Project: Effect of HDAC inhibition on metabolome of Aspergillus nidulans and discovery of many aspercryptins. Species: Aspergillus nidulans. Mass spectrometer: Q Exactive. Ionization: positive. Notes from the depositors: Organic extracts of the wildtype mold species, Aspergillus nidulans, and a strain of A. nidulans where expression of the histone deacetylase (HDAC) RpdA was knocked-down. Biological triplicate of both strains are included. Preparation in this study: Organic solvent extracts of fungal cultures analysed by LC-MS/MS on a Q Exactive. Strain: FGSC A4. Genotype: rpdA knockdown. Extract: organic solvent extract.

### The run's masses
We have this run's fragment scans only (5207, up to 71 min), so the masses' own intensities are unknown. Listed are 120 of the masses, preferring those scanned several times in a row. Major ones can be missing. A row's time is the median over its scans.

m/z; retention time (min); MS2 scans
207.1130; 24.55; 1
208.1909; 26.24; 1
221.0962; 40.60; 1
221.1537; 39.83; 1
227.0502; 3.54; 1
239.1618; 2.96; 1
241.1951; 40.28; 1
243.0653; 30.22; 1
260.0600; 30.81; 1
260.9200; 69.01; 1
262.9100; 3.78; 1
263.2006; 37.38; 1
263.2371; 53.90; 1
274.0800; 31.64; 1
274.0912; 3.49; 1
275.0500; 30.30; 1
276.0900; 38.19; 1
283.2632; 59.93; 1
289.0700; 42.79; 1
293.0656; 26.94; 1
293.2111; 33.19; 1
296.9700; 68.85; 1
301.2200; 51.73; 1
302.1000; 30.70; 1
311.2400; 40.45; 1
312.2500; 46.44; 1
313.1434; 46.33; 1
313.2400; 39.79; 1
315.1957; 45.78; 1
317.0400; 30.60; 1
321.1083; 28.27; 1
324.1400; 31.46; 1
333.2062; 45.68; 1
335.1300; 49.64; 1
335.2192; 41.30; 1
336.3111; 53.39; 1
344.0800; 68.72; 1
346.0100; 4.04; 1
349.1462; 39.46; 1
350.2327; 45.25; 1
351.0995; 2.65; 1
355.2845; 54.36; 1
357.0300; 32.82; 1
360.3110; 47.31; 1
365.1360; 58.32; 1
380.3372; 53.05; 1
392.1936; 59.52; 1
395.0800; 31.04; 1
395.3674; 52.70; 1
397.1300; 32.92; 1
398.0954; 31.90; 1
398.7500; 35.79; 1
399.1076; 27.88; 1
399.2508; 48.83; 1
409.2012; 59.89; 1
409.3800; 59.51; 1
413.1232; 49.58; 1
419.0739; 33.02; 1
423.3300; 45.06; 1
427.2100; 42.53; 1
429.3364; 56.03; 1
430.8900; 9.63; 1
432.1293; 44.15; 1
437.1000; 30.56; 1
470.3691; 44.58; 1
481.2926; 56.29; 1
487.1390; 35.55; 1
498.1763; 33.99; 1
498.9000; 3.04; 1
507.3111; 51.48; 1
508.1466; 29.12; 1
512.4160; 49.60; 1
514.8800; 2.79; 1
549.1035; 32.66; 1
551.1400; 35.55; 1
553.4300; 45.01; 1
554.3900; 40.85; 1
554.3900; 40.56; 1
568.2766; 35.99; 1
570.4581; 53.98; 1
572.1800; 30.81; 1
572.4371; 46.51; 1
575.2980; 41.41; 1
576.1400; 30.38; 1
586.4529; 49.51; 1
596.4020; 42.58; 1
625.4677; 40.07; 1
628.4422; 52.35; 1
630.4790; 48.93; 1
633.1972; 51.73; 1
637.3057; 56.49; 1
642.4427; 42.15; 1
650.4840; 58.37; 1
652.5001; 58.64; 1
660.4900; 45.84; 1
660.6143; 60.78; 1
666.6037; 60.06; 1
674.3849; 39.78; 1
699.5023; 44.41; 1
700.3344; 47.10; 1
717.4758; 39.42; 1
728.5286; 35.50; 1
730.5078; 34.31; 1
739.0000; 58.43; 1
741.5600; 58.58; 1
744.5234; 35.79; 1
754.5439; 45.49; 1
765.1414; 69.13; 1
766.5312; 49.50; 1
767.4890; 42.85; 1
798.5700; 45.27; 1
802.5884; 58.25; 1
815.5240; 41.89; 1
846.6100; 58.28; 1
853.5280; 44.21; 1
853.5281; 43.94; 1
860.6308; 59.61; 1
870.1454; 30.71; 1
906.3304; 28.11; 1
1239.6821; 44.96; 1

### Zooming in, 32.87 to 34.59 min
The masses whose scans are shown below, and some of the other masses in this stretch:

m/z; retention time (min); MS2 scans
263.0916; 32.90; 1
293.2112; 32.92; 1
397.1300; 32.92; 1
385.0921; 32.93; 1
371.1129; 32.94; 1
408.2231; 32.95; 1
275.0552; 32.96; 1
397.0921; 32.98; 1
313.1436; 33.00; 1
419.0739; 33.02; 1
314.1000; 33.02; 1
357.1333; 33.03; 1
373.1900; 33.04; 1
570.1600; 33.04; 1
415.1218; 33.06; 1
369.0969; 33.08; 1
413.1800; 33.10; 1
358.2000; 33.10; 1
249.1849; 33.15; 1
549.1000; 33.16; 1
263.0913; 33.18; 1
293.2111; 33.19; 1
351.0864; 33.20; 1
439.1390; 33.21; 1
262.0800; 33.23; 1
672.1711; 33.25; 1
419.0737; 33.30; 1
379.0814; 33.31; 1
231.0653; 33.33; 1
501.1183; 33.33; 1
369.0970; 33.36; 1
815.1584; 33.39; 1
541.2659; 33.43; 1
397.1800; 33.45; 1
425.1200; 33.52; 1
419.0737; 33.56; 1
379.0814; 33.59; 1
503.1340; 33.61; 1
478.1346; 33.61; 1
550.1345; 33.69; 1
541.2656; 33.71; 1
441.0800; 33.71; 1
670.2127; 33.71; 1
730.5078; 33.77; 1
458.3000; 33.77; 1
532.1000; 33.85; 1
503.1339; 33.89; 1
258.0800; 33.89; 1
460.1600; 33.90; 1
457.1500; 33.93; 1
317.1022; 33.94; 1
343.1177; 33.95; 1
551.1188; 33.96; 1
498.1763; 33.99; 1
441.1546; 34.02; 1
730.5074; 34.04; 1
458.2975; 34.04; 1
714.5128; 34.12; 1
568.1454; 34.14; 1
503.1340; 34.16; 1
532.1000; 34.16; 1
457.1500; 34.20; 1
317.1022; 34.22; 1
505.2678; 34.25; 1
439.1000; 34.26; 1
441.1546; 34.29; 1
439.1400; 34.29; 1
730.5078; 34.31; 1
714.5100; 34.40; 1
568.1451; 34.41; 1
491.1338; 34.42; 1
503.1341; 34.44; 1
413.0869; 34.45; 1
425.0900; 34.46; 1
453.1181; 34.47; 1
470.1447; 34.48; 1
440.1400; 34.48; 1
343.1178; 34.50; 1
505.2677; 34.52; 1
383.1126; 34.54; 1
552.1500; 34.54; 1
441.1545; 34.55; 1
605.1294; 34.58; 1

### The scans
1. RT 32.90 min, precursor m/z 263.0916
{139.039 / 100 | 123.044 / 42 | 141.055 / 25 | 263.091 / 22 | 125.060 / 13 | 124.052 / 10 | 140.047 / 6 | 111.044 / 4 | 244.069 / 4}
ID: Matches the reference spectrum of violaceol-II. Formula C14H14O5, ion [M+H]+, structure Cc1cc(O)c(Oc2cc(C)cc(O)c2O)c(O)c1. Ambiguous: violaceol i (Cc1cc(O)c(O)c(Oc2cc(C)cc(O)c2O)c1) fits too. Class: Benzene and substituted derivatives.
Peak formulas, by exact mass: m/z 111.044 C6H7O2+ | m/z 123.044 C7H7O2+ | m/z 124.052 C7H8O2+• | m/z 125.060 C7H9O2+ | m/z 139.039 C7H7O3+ | m/z 141.055 C7H9O3+ | m/z 263.091 C14H15O5+ precursor

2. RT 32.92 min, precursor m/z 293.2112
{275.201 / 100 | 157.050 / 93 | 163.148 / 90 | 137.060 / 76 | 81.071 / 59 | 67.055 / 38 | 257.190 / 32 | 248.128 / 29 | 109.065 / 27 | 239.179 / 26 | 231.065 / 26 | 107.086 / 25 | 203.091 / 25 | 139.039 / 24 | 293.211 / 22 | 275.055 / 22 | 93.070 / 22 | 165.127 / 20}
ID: Ion formula C18H29O3+; adduct and structure open.
Peak formulas, by exact mass: m/z 67.055 C5H7+ | m/z 81.071 C6H9+ | m/z 93.070 C7H9+ | m/z 107.086 C8H11+ | m/z 109.065 C7H9O+ | m/z 137.060 C8H9O2+ | m/z 139.039 C7H7O3+ | m/z 163.148 C12H19+ | m/z 165.127 C11H17O+ | m/z 239.179 C18H23+ (loss of 3 H2O) | m/z 257.190 C18H25O+ (loss of 2 H2O) | m/z 275.201 C18H27O2+ (loss of H2O) | m/z 293.211 C18H29O3+ precursor

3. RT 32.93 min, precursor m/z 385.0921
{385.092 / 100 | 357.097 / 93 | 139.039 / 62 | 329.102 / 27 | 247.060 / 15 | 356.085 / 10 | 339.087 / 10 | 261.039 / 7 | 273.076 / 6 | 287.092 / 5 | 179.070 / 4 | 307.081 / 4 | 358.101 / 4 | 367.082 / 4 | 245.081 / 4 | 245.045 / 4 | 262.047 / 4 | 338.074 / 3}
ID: Ion formula C20H17O8+; adduct and structure open.
Peak formulas, by exact mass: m/z 139.039 C7H7O3+ | m/z 179.070 C10H11O3+ | m/z 245.045 C13H9O5+ | m/z 245.081 C14H13O4+ | m/z 247.060 C13H11O5+ | m/z 261.039 C13H9O6+ | m/z 273.076 C15H13O5+ | m/z 287.092 C16H15O5+ (loss of C4H2O3) | m/z 329.102 C18H17O6+ (loss of C2O2) | m/z 339.087 C19H15O6+ (loss of CH2O2) | m/z 357.097 C19H17O7+ (loss of CO) | m/z 367.082 C20H15O7+ (loss of H2O) | m/z 385.092 C20H17O8+ precursor

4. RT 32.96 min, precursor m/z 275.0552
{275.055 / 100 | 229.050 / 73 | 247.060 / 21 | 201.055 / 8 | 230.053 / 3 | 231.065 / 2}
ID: Ion formula C14H11O6+; adduct and structure open.
Peak formulas, by exact mass: m/z 201.055 C12H9O3+ (loss of C2H2O3) | m/z 229.050 C13H9O4+ (loss of CH2O2) | m/z 247.060 C13H11O5+ (loss of CO) | m/z 275.055 C14H11O6+ precursor

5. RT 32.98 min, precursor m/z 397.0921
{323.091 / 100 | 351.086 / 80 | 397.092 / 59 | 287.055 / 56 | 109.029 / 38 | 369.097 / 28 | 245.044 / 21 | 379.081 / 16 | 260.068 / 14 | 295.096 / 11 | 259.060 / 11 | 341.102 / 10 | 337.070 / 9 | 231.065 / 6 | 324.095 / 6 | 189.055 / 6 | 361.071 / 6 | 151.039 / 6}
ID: C21H17O8+; most likely C21H16O8 as [M+H]+. No structure assigned.
Chance of each structure for C21H16O8 [M+H]+: CC1=CC(=O)C2(O)C(=O)C3=C(O)C(=O)C4=C(Oc5cc(C)cc(O)c5O4)C3(C)C12, p=26% | CC1=CC(=O)C2(O)C(=O)C3=C(O)C(=O)C4=C(Oc5c(O)cc(C)cc5O4)C3(C)C12, p=17% | not listed, p=57%
Peak formulas, by exact mass: m/z 109.029 C6H5O2+ | m/z 151.039 C8H7O3+ | m/z 189.055 C11H9O3+ | m/z 231.065 C13H11O4+ | m/z 245.044 C13H9O5+ | m/z 259.060 C14H11O5+ | m/z 260.068 C14H12O5+• | m/z 287.055 C15H11O6+ | m/z 295.096 C18H15O4+ | m/z 323.091 C19H15O5+ (loss of C2H2O3) | m/z 337.070 C19H13O6+ (loss of C2H4O2) | m/z 341.102 C19H17O6+ (loss of C2O2) | m/z 351.086 C20H15O6+ (loss of CH2O2) | m/z 361.071 C21H13O6+ (loss of 2 H2O) | m/z 369.097 C20H17O7+ (loss of CO) | m/z 379.081 C21H15O7+ (loss of H2O) | m/z 397.092 C21H17O8+ precursor

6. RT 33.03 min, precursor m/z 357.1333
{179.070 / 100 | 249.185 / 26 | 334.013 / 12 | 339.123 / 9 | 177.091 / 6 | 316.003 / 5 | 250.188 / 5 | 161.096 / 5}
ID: Ion formula C20H21O6+; adduct and structure open.
Peak formulas, by exact mass: m/z 161.096 C11H13O+ | m/z 177.091 C11H13O2+ | m/z 179.070 C10H11O3+ | m/z 339.123 C20H19O5+ (loss of H2O)

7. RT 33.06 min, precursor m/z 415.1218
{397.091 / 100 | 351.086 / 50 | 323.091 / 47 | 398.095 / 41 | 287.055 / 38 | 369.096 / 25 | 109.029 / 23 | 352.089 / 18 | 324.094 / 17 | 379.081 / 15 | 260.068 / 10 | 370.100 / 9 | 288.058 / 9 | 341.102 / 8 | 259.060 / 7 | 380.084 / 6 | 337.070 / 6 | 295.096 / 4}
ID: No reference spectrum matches. Formula candidates: C20H20FN4O3S+, score 0.85. The first would be C20H19FN4O3S as [M+H]+. Assuming C20H20FN4O3S+: assigned product ions: 259.060 C15H12FOS+, 109.029 C6H5O2+.

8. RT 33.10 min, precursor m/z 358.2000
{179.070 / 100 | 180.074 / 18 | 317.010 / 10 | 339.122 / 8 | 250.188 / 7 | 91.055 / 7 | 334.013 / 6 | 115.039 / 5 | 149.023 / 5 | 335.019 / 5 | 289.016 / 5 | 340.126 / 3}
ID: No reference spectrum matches. Formula candidates: C21H28NO4+, score 0.12. Fragments with one fitting formula: 115.039 C5H7O3+, 91.055 C7H7+.

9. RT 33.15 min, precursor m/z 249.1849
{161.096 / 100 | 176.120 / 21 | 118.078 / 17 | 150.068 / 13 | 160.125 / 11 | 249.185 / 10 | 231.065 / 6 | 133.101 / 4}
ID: C16H25O2+; most likely C16H24O2 as [M+H]+. No structure assigned.
Peak formulas, by exact mass: m/z 118.078 C9H10+• | m/z 150.068 C9H10O2+• | m/z 160.125 C12H16+• | m/z 161.096 C11H13O+ (loss of C5H12O) | m/z 176.120 C12H16O+• | m/z 249.185 C16H25O2+ precursor

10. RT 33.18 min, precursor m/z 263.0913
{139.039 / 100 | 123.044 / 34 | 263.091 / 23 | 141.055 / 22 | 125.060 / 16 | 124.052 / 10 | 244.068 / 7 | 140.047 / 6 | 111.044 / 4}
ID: C14H15O5+; most likely C14H14O5 as [M+H]+. No structure assigned. Likely class: Benzene and substituted derivatives.
Chance of each structure for C14H14O5 [M+H]+: violaceol i, Cc1cc(O)c(O)c(Oc2cc(C)cc(O)c2O)c1, p=22% | violaceol-II, Cc1cc(O)c(Oc2cc(C)cc(O)c2O)c(O)c1, p=17% | 3-(2,3-dihydroxy-6-methylphenoxy)-4-methylbenzene-1,2-diol, Cc1ccc(O)c(O)c1Oc1c(C)ccc(O)c1O, p=5% | 3-(2,3-dihydroxy-4-methylphenoxy)-6-methylbenzene-1,2-diol, Cc1ccc(Oc2ccc(C)c(O)c2O)c(O)c1O, p=3% | not listed, p=53%
Peak formulas, by exact mass: m/z 123.044 C7H7O2+ | m/z 125.060 C7H9O2+ | m/z 139.039 C7H7O3+ | m/z 141.055 C7H9O3+ | m/z 263.091 C14H15O5+ precursor

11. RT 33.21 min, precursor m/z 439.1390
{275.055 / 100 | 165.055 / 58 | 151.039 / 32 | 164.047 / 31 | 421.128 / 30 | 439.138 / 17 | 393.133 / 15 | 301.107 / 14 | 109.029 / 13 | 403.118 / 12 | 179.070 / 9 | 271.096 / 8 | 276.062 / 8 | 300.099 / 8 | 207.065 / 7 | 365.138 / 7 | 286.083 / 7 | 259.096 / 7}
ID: C24H23O8+; most likely C24H22O8 as [M+H]+. No structure assigned.
Peak formulas, by exact mass: m/z 109.029 C6H5O2+ | m/z 151.039 C8H7O3+ | m/z 164.047 C9H8O3+• | m/z 165.055 C9H9O3+ | m/z 179.070 C10H11O3+ | m/z 207.065 C11H11O4+ | m/z 259.096 C15H15O4+ | m/z 271.096 C16H15O4+ | m/z 275.055 C14H11O6+ | m/z 301.107 C17H17O5+ | m/z 365.138 C22H21O5+ (loss of C2H2O3) | m/z 393.133 C23H21O6+ (loss of CH2O2) | m/z 403.118 C24H19O6+ (loss of 2 H2O) | m/z 421.128 C24H21O7+ (loss of H2O) | m/z 439.138 C24H23O8+ precursor

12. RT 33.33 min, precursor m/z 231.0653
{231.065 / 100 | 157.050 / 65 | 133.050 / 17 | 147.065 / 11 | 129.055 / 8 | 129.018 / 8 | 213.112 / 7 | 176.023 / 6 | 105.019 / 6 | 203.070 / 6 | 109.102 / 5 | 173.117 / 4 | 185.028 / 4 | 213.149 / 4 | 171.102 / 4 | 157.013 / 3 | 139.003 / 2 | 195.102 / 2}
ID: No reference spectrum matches. Formula candidates: C13H11O4+, score 0.83. The first would be C13H10O4 as [M+H]+. Assuming C13H11O4+: fragment formulas: 203.070 C12H11O3+, 129.018 C5H5O4+, 105.019 C3H5O4+.

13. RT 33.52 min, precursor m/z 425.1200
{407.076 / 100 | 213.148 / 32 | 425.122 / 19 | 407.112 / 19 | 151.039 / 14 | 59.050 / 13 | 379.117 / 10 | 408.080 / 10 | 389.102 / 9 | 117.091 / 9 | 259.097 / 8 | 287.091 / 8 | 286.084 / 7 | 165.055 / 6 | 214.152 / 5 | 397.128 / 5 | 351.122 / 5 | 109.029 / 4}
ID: Best ion formula, uncertain: C21H22NaO8+. Another ion of the same compound would help confirm this.

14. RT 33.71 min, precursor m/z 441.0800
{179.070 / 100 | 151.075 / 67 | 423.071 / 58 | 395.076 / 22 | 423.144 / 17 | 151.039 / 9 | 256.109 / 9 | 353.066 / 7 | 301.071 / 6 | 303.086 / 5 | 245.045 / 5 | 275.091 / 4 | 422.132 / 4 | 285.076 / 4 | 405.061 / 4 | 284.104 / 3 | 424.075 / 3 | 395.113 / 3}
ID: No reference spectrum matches. Formula candidates: C22H17O10+, score 0.62; C20H18NaO10+, score 0.26. Assuming C22H17O10+: peaks explained: 423.071 C22H15O9+, 395.076 C21H15O8+, 353.066 C19H13O7+, 301.071 C16H13O6+, 285.076 C16H13O5+, 245.045 C13H9O5+, 179.070 C10H11O3+, 151.039 C8H7O3+. Neutral losses: H2O to 423.071, CH2O2 to 395.076.

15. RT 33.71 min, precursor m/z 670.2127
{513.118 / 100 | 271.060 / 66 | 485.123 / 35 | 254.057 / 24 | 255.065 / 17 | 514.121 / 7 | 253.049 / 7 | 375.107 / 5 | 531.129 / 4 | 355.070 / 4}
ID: Best ion formula, uncertain: C33H36NO14+. Much of the strong signal is not assigned to this ion.

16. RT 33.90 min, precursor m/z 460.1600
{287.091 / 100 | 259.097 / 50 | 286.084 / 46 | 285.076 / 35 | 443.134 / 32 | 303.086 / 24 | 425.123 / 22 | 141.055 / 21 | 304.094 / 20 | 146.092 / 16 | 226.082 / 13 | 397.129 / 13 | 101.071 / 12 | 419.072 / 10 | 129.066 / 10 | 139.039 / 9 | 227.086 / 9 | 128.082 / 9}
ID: C23H26NO9+; most likely C23H22O9 as [M+NH4]+. No structure assigned.
Peak formulas, by exact mass: m/z 139.039 C7H7O3+ | m/z 141.055 C7H9O3+ | m/z 227.086 C18H11+ | m/z 259.097 C15H15O4+ | m/z 285.076 C16H13O5+ | m/z 286.084 C16H14O5+• | m/z 287.091 C16H15O5+ | m/z 303.086 C16H15O6+ | m/z 304.094 C16H16O6+• | m/z 397.129 C22H21O7+ (loss of CH5NO2) | m/z 425.123 C23H21O8+ (loss of H2O + NH3) | m/z 443.134 C23H23O9+ (loss of NH3)

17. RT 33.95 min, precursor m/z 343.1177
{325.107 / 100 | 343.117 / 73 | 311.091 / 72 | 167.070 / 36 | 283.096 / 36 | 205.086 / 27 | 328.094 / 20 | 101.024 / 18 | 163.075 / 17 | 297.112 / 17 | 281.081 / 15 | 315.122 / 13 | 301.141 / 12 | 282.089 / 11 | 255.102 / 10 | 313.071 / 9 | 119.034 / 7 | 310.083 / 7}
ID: C19H19O6+; most likely C19H18O6 as [M+H]+. No structure assigned.
Peak formulas, by exact mass: m/z 101.024 C4H5O3+ | m/z 119.034 C4H7O4+ | m/z 163.075 C10H11O2+ | m/z 167.070 C9H11O3+ | m/z 205.086 C12H13O3+ | m/z 255.102 C16H15O3+ (loss of C3H4O3) | m/z 281.081 C17H13O4+ (loss of C2H6O2) | m/z 282.089 C17H14O4+• | m/z 283.096 C17H15O4+ (loss of C2H4O2) | m/z 297.112 C18H17O4+ (loss of CH2O2) | m/z 311.091 C18H15O5+ (loss of CH4O) | m/z 313.071 C17H13O6+ (loss of C2H6) | m/z 315.122 C18H19O5+ (loss of CO) | m/z 325.107 C19H17O5+ (loss of H2O) | m/z 328.094 C18H16O6+• | m/z 343.117 C19H19O6+ precursor

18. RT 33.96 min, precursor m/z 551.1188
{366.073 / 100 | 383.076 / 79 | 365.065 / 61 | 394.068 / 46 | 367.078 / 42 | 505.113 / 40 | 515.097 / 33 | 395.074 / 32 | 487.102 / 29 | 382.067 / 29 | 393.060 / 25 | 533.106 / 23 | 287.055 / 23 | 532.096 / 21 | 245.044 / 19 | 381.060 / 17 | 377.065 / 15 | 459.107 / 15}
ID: C28H23O12+; most likely C28H22O12 as [M+H]+. No structure assigned.
Peak formulas, by exact mass: m/z 245.044 C13H9O5+ | m/z 287.055 C15H11O6+ | m/z 365.065 C20H13O7+ | m/z 366.073 C20H14O7+• | m/z 377.065 C21H13O7+ | m/z 381.060 C20H13O8+ | m/z 382.067 C20H14O8+• | m/z 383.076 C20H15O8+ | m/z 393.060 C21H13O8+ | m/z 394.068 C21H14O8+• | m/z 459.107 C26H19O8+ (loss of C2H4O4) | m/z 487.102 C27H19O9+ (loss of CH2O2 + H2O) | m/z 505.113 C27H21O10+ (loss of CH2O2) | m/z 515.097 C28H19O10+ (loss of 2 H2O)

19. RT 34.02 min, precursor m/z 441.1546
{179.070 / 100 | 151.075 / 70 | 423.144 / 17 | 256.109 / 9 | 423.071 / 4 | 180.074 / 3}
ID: Formula only (level 4): ion C24H25O8+; adduct uncertain.
Peak formulas, by exact mass: m/z 151.075 C9H11O2+ | m/z 179.070 C10H11O3+ | m/z 423.144 C24H23O7+ (loss of H2O)

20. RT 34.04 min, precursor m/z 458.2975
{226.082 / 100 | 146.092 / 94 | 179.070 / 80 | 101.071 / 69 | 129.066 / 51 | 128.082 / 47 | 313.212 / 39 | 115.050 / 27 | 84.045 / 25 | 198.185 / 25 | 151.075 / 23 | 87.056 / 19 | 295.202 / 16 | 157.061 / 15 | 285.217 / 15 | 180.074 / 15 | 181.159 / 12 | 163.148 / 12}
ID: C21H40N5O6+; most likely C21H39N5O6 as [M+H]+. No structure assigned. Likely class: Carboxylic acids and derivatives.
Chance of each structure for C21H39N5O6 [M+H]+: Penicimutalide G, CCCCCCCCCC(O)CC(=O)NC(CC(N)=O)C(=O)NC(CCC(N)=O)C(N)=O, p=51% | not listed, p=49%
Peak formulas, by exact mass: m/z 84.045 C4H6NO+ | m/z 87.056 C3H7N2O+ | m/z 101.071 C4H9N2O+ | m/z 115.050 C4H7N2O2+ | m/z 128.082 C5H10N3O+ | m/z 129.066 C5H9N2O2+ | m/z 146.092 C5H12N3O2+ | m/z 151.075 C9H11O2+ | m/z 157.061 C6H9N2O3+ | m/z 163.148 C12H19+ | m/z 179.070 C10H11O3+ | m/z 181.159 C12H21O+ | m/z 198.185 C12H24NO+ | m/z 226.082 C9H12N3O4+ | m/z 295.202 C16H27N2O3+

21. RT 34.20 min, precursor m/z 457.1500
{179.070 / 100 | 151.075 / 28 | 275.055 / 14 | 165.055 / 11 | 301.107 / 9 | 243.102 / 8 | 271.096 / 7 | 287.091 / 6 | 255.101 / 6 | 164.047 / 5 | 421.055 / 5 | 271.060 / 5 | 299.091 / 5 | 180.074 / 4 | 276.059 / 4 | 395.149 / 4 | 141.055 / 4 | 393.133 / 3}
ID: Best ion formula, uncertain: C24H25O9+.
Peak formulas, by exact mass: m/z 151.075 C9H11O2+ | m/z 165.055 C9H9O3+ | m/z 179.070 C10H11O3+ | m/z 243.102 C15H15O3+ | m/z 255.101 C16H15O3+ | m/z 271.060 C15H11O5+ | m/z 271.096 C16H15O4+ | m/z 275.055 C14H11O6+ | m/z 287.091 C16H15O5+ | m/z 299.091 C17H15O5+ | m/z 301.107 C17H17O5+

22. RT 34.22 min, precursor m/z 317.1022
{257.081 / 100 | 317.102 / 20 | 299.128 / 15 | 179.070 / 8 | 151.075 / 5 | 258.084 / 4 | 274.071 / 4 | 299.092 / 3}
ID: C17H17O6+; most likely C17H16O6 as [M+H]+. No structure assigned.
Peak formulas, by exact mass: m/z 151.075 C9H11O2+ | m/z 179.070 C10H11O3+ | m/z 257.081 C15H13O4+ (loss of C2H4O2) | m/z 317.102 C17H17O6+ precursor

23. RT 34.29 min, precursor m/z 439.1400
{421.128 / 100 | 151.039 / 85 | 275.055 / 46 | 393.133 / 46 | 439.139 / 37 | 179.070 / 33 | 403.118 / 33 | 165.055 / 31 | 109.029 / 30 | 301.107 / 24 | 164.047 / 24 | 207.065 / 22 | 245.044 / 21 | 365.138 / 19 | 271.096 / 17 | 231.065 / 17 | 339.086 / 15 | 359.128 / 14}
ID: C24H23O8+; most likely C24H22O8 as [M+H]+. No structure assigned.
Peak formulas, by exact mass: m/z 109.029 C6H5O2+ | m/z 151.039 C8H7O3+ | m/z 164.047 C9H8O3+• | m/z 165.055 C9H9O3+ | m/z 179.070 C10H11O3+ | m/z 207.065 C11H11O4+ | m/z 231.065 C13H11O4+ | m/z 245.044 C13H9O5+ | m/z 271.096 C16H15O4+ | m/z 275.055 C14H11O6+ | m/z 301.107 C17H17O5+ | m/z 339.086 C19H15O6+ | m/z 359.128 C23H19O4+ (loss of CH4O4) | m/z 365.138 C22H21O5+ (loss of C2H2O3) | m/z 393.133 C23H21O6+ (loss of CH2O2) | m/z 403.118 C24H19O6+ (loss of 2 H2O) | m/z 421.128 C24H21O7+ (loss of H2O) | m/z 439.139 C24H23O8+ precursor

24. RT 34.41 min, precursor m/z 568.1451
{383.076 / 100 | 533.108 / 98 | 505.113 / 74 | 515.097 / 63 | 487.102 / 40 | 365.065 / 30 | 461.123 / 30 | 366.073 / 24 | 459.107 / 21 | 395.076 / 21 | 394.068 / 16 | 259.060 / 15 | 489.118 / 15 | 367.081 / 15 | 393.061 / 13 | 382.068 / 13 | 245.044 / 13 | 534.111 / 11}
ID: C28H26NO12+; most likely C28H22O12 as [M+NH4]+. No structure assigned.
Peak formulas, by exact mass: m/z 245.044 C13H9O5+ | m/z 259.060 C14H11O5+ | m/z 365.065 C20H13O7+ | m/z 366.073 C20H14O7+• | m/z 367.081 C20H15O7+ | m/z 382.068 C20H14O8+• | m/z 383.076 C20H15O8+ | m/z 393.061 C21H13O8+ | m/z 394.068 C21H14O8+• | m/z 395.076 C21H15O8+ | m/z 459.107 C26H19O8+ | m/z 461.123 C26H21O8+ | m/z 487.102 C27H19O9+ | m/z 489.118 C27H21O9+ (loss of CH5NO3) | m/z 505.113 C27H21O10+ (loss of CH5NO2) | m/z 515.097 C28H19O10+ (loss of 2 H2O + NH3) | m/z 533.108 C28H21O11+ (loss of H2O + NH3)

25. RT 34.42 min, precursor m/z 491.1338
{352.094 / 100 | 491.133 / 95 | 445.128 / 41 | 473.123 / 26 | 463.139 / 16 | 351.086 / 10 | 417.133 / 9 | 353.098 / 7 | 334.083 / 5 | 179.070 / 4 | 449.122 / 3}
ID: C27H23O9+; most likely C27H22O9 as [M+H]+. No structure assigned.
Peak formulas, by exact mass: m/z 351.086 C20H15O6+ | m/z 352.094 C20H16O6+• | m/z 417.133 C25H21O6+ (loss of C2H2O3) | m/z 445.128 C26H21O7+ (loss of CH2O2) | m/z 463.139 C26H23O8+ (loss of CO) | m/z 473.123 C27H21O8+ (loss of H2O) | m/z 491.133 C27H23O9+ precursor

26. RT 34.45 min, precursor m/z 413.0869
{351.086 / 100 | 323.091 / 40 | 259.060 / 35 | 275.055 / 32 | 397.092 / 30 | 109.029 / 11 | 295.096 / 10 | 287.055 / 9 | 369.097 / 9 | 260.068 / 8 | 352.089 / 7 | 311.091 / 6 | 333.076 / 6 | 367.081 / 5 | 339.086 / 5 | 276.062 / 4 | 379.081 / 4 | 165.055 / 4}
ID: Ion formula C21H17O9+; adduct and structure open.
Peak formulas, by exact mass: m/z 109.029 C6H5O2+ | m/z 259.060 C14H11O5+ | m/z 275.055 C14H11O6+ | m/z 287.055 C15H11O6+ | m/z 295.096 C18H15O4+ | m/z 311.091 C18H15O5+ | m/z 323.091 C19H15O5+ (loss of C2H2O4) | m/z 333.076 C20H13O5+ (loss of CH4O4) | m/z 339.086 C19H15O6+ (loss of C2H2O3) | m/z 351.086 C20H15O6+ (loss of CH2O3) | m/z 367.081 C20H15O7+ (loss of CH2O2) | m/z 369.097 C20H17O7+ (loss of CO2)

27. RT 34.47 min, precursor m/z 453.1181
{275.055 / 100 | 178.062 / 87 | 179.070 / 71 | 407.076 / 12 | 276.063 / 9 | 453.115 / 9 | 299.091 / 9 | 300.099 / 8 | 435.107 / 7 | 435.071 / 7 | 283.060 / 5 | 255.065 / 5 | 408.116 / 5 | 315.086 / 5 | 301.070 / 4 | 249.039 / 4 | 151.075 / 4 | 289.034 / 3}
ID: Ion formula C24H21O9+; adduct and structure open.
Peak formulas, by exact mass: m/z 178.062 C10H10O3+• | m/z 179.070 C10H11O3+ | m/z 255.065 C15H11O4+ | m/z 275.055 C14H11O6+ | m/z 283.060 C16H11O5+ | m/z 299.091 C17H15O5+ | m/z 301.070 C16H13O6+ | m/z 315.086 C17H15O6+ | m/z 407.076 C22H15O8+ (loss of C2H6O) | m/z 435.107 C24H19O8+ (loss of H2O) | m/z 453.115 C24H21O9+ precursor

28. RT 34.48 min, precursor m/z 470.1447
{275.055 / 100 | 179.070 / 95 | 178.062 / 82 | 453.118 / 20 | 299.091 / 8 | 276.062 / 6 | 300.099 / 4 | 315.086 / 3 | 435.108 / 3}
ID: C24H24NO9+; most likely C24H20O9 as [M+NH4]+. No structure assigned.
Peak formulas, by exact mass: m/z 178.062 C10H10O3+• | m/z 179.070 C10H11O3+ | m/z 275.055 C14H11O6+ | m/z 299.091 C17H15O5+ | m/z 453.118 C24H21O9+ (loss of NH3)

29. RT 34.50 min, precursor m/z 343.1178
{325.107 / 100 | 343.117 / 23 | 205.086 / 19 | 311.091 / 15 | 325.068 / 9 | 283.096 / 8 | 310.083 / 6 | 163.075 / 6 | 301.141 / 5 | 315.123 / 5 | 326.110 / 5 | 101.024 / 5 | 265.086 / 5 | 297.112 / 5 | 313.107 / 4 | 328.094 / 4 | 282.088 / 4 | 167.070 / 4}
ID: C19H19O6+; most likely C19H18O6 as [M+H]+. No structure assigned.
Peak formulas, by exact mass: m/z 101.024 C4H5O3+ | m/z 163.075 C10H11O2+ | m/z 205.086 C12H13O3+ | m/z 265.086 C17H13O3+ (loss of C2H6O3) | m/z 283.096 C17H15O4+ (loss of C2H4O2) | m/z 297.112 C18H17O4+ (loss of CH2O2) | m/z 311.091 C18H15O5+ (loss of CH4O) | m/z 313.107 C18H17O5+ (loss of CH2O) | m/z 315.123 C18H19O5+ (loss of CO) | m/z 325.107 C19H17O5+ (loss of H2O) | m/z 343.117 C19H19O6+ precursor

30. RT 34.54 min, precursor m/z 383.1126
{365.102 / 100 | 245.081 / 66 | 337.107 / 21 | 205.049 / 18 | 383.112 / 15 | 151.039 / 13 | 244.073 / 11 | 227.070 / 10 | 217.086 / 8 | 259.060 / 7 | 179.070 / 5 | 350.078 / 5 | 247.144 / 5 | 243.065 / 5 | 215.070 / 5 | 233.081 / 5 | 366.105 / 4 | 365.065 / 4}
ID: Ion formula C21H19O7+; adduct and structure open.
Peak formulas, by exact mass: m/z 151.039 C8H7O3+ | m/z 179.070 C10H11O3+ | m/z 205.049 C11H9O4+ | m/z 215.070 C13H11O3+ | m/z 217.086 C13H13O3+ | m/z 227.070 C14H11O3+ | m/z 233.081 C13H13O4+ | m/z 243.065 C14H11O4+ | m/z 244.073 C14H12O4+• | m/z 245.081 C14H13O4+ | m/z 259.060 C14H11O5+ | m/z 337.107 C20H17O5+ (loss of CH2O2) | m/z 365.102 C21H17O6+ (loss of H2O) | m/z 383.112 C21H19O7+ precursor

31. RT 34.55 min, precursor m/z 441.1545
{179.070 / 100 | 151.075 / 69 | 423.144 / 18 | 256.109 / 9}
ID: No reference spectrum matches. Formula candidates: C24H25O8+, score 0.88. Assuming C24H25O8+: fragments: 423.144 C24H23O7+, 179.070 C10H11O3+, 151.075 C9H11O2+. Neutral losses: H2O to 423.144.

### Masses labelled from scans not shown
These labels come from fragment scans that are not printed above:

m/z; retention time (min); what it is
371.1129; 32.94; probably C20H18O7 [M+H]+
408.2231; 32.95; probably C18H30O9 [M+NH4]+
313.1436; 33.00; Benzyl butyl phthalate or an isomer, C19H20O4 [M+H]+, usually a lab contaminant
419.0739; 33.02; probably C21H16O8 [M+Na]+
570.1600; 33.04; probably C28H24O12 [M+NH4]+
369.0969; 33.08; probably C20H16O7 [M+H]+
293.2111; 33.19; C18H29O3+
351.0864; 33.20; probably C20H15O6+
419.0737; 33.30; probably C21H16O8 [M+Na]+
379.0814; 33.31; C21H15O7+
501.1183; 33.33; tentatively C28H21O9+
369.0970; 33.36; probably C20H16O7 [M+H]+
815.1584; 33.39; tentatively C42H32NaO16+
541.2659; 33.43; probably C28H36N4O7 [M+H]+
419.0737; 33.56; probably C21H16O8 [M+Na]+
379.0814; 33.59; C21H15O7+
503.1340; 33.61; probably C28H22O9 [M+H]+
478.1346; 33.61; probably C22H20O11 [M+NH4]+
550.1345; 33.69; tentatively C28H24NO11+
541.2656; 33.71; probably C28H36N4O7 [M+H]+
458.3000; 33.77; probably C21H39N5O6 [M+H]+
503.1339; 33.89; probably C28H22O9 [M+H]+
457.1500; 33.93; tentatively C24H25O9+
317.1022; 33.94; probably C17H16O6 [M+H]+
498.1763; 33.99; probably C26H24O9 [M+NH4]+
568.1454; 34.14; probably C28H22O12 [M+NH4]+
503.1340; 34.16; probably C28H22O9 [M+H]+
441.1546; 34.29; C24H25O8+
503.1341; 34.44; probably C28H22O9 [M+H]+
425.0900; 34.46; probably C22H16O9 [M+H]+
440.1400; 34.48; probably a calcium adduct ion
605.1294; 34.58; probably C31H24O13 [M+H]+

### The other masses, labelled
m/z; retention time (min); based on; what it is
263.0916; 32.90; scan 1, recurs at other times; putatively violaceol-II or an isomer, C14H14O5 [M+H]+ (perhaps background, or a peak's tail)
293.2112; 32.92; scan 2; C18H29O3+
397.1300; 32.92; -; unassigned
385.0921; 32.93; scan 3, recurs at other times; C20H17O8+ (perhaps background, or a peak's tail)
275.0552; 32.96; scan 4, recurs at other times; C14H11O6+ (perhaps background, or a peak's tail)
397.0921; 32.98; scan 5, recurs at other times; probably C21H16O8 [M+H]+ (perhaps background, or a peak's tail)
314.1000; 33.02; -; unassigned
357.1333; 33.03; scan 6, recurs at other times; C20H21O6+ (perhaps background, or a peak's tail)
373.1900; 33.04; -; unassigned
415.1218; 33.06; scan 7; unassigned
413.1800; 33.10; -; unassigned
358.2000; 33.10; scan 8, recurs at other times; unassigned (perhaps background, or a peak's tail)
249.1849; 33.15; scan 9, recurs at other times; probably C16H24O2 [M+H]+ (perhaps background, or a peak's tail)
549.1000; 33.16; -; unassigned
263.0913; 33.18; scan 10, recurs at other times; probably C14H14O5 [M+H]+ (perhaps background, or a peak's tail)
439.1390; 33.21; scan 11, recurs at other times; probably C24H22O8 [M+H]+ (perhaps background, or a peak's tail)
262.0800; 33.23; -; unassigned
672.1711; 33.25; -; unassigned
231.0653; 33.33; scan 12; unassigned
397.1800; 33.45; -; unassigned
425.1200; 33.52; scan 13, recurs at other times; tentatively C21H22NaO8+ (perhaps background, or a peak's tail)
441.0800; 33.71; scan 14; unassigned
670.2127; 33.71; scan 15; tentatively C33H36NO14+ (the spectrum may be mixed)
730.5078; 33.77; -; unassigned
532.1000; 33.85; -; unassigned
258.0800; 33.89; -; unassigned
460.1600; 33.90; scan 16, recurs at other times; probably C23H22O9 [M+NH4]+ (perhaps background, or a peak's tail)
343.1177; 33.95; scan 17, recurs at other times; probably C19H18O6 [M+H]+ (perhaps background, or a peak's tail)
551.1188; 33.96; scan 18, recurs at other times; probably C28H22O12 [M+H]+ (perhaps background, or a peak's tail)
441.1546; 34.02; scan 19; C24H25O8+
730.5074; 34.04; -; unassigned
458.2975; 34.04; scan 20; probably C21H39N5O6 [M+H]+
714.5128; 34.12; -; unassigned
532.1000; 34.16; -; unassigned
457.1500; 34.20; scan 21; tentatively C24H25O9+
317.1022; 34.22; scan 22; probably C17H16O6 [M+H]+
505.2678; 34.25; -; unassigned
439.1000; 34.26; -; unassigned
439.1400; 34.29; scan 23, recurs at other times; probably C24H22O8 [M+H]+ (perhaps background, or a peak's tail)
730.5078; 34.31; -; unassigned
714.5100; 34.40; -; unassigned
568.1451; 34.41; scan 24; probably C28H22O12 [M+NH4]+
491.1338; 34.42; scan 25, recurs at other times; probably C27H22O9 [M+H]+ (perhaps background, or a peak's tail)
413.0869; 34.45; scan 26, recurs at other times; C21H17O9+ (perhaps background, or a peak's tail)
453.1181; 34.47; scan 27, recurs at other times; C24H21O9+ (perhaps background, or a peak's tail)
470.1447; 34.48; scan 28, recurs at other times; probably C24H20O9 [M+NH4]+ (perhaps background, or a peak's tail)
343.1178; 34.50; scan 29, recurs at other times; probably C19H18O6 [M+H]+ (perhaps background, or a peak's tail)
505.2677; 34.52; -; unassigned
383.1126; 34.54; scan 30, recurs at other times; C21H19O7+ (perhaps background, or a peak's tail)
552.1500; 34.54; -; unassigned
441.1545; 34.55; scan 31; unassigned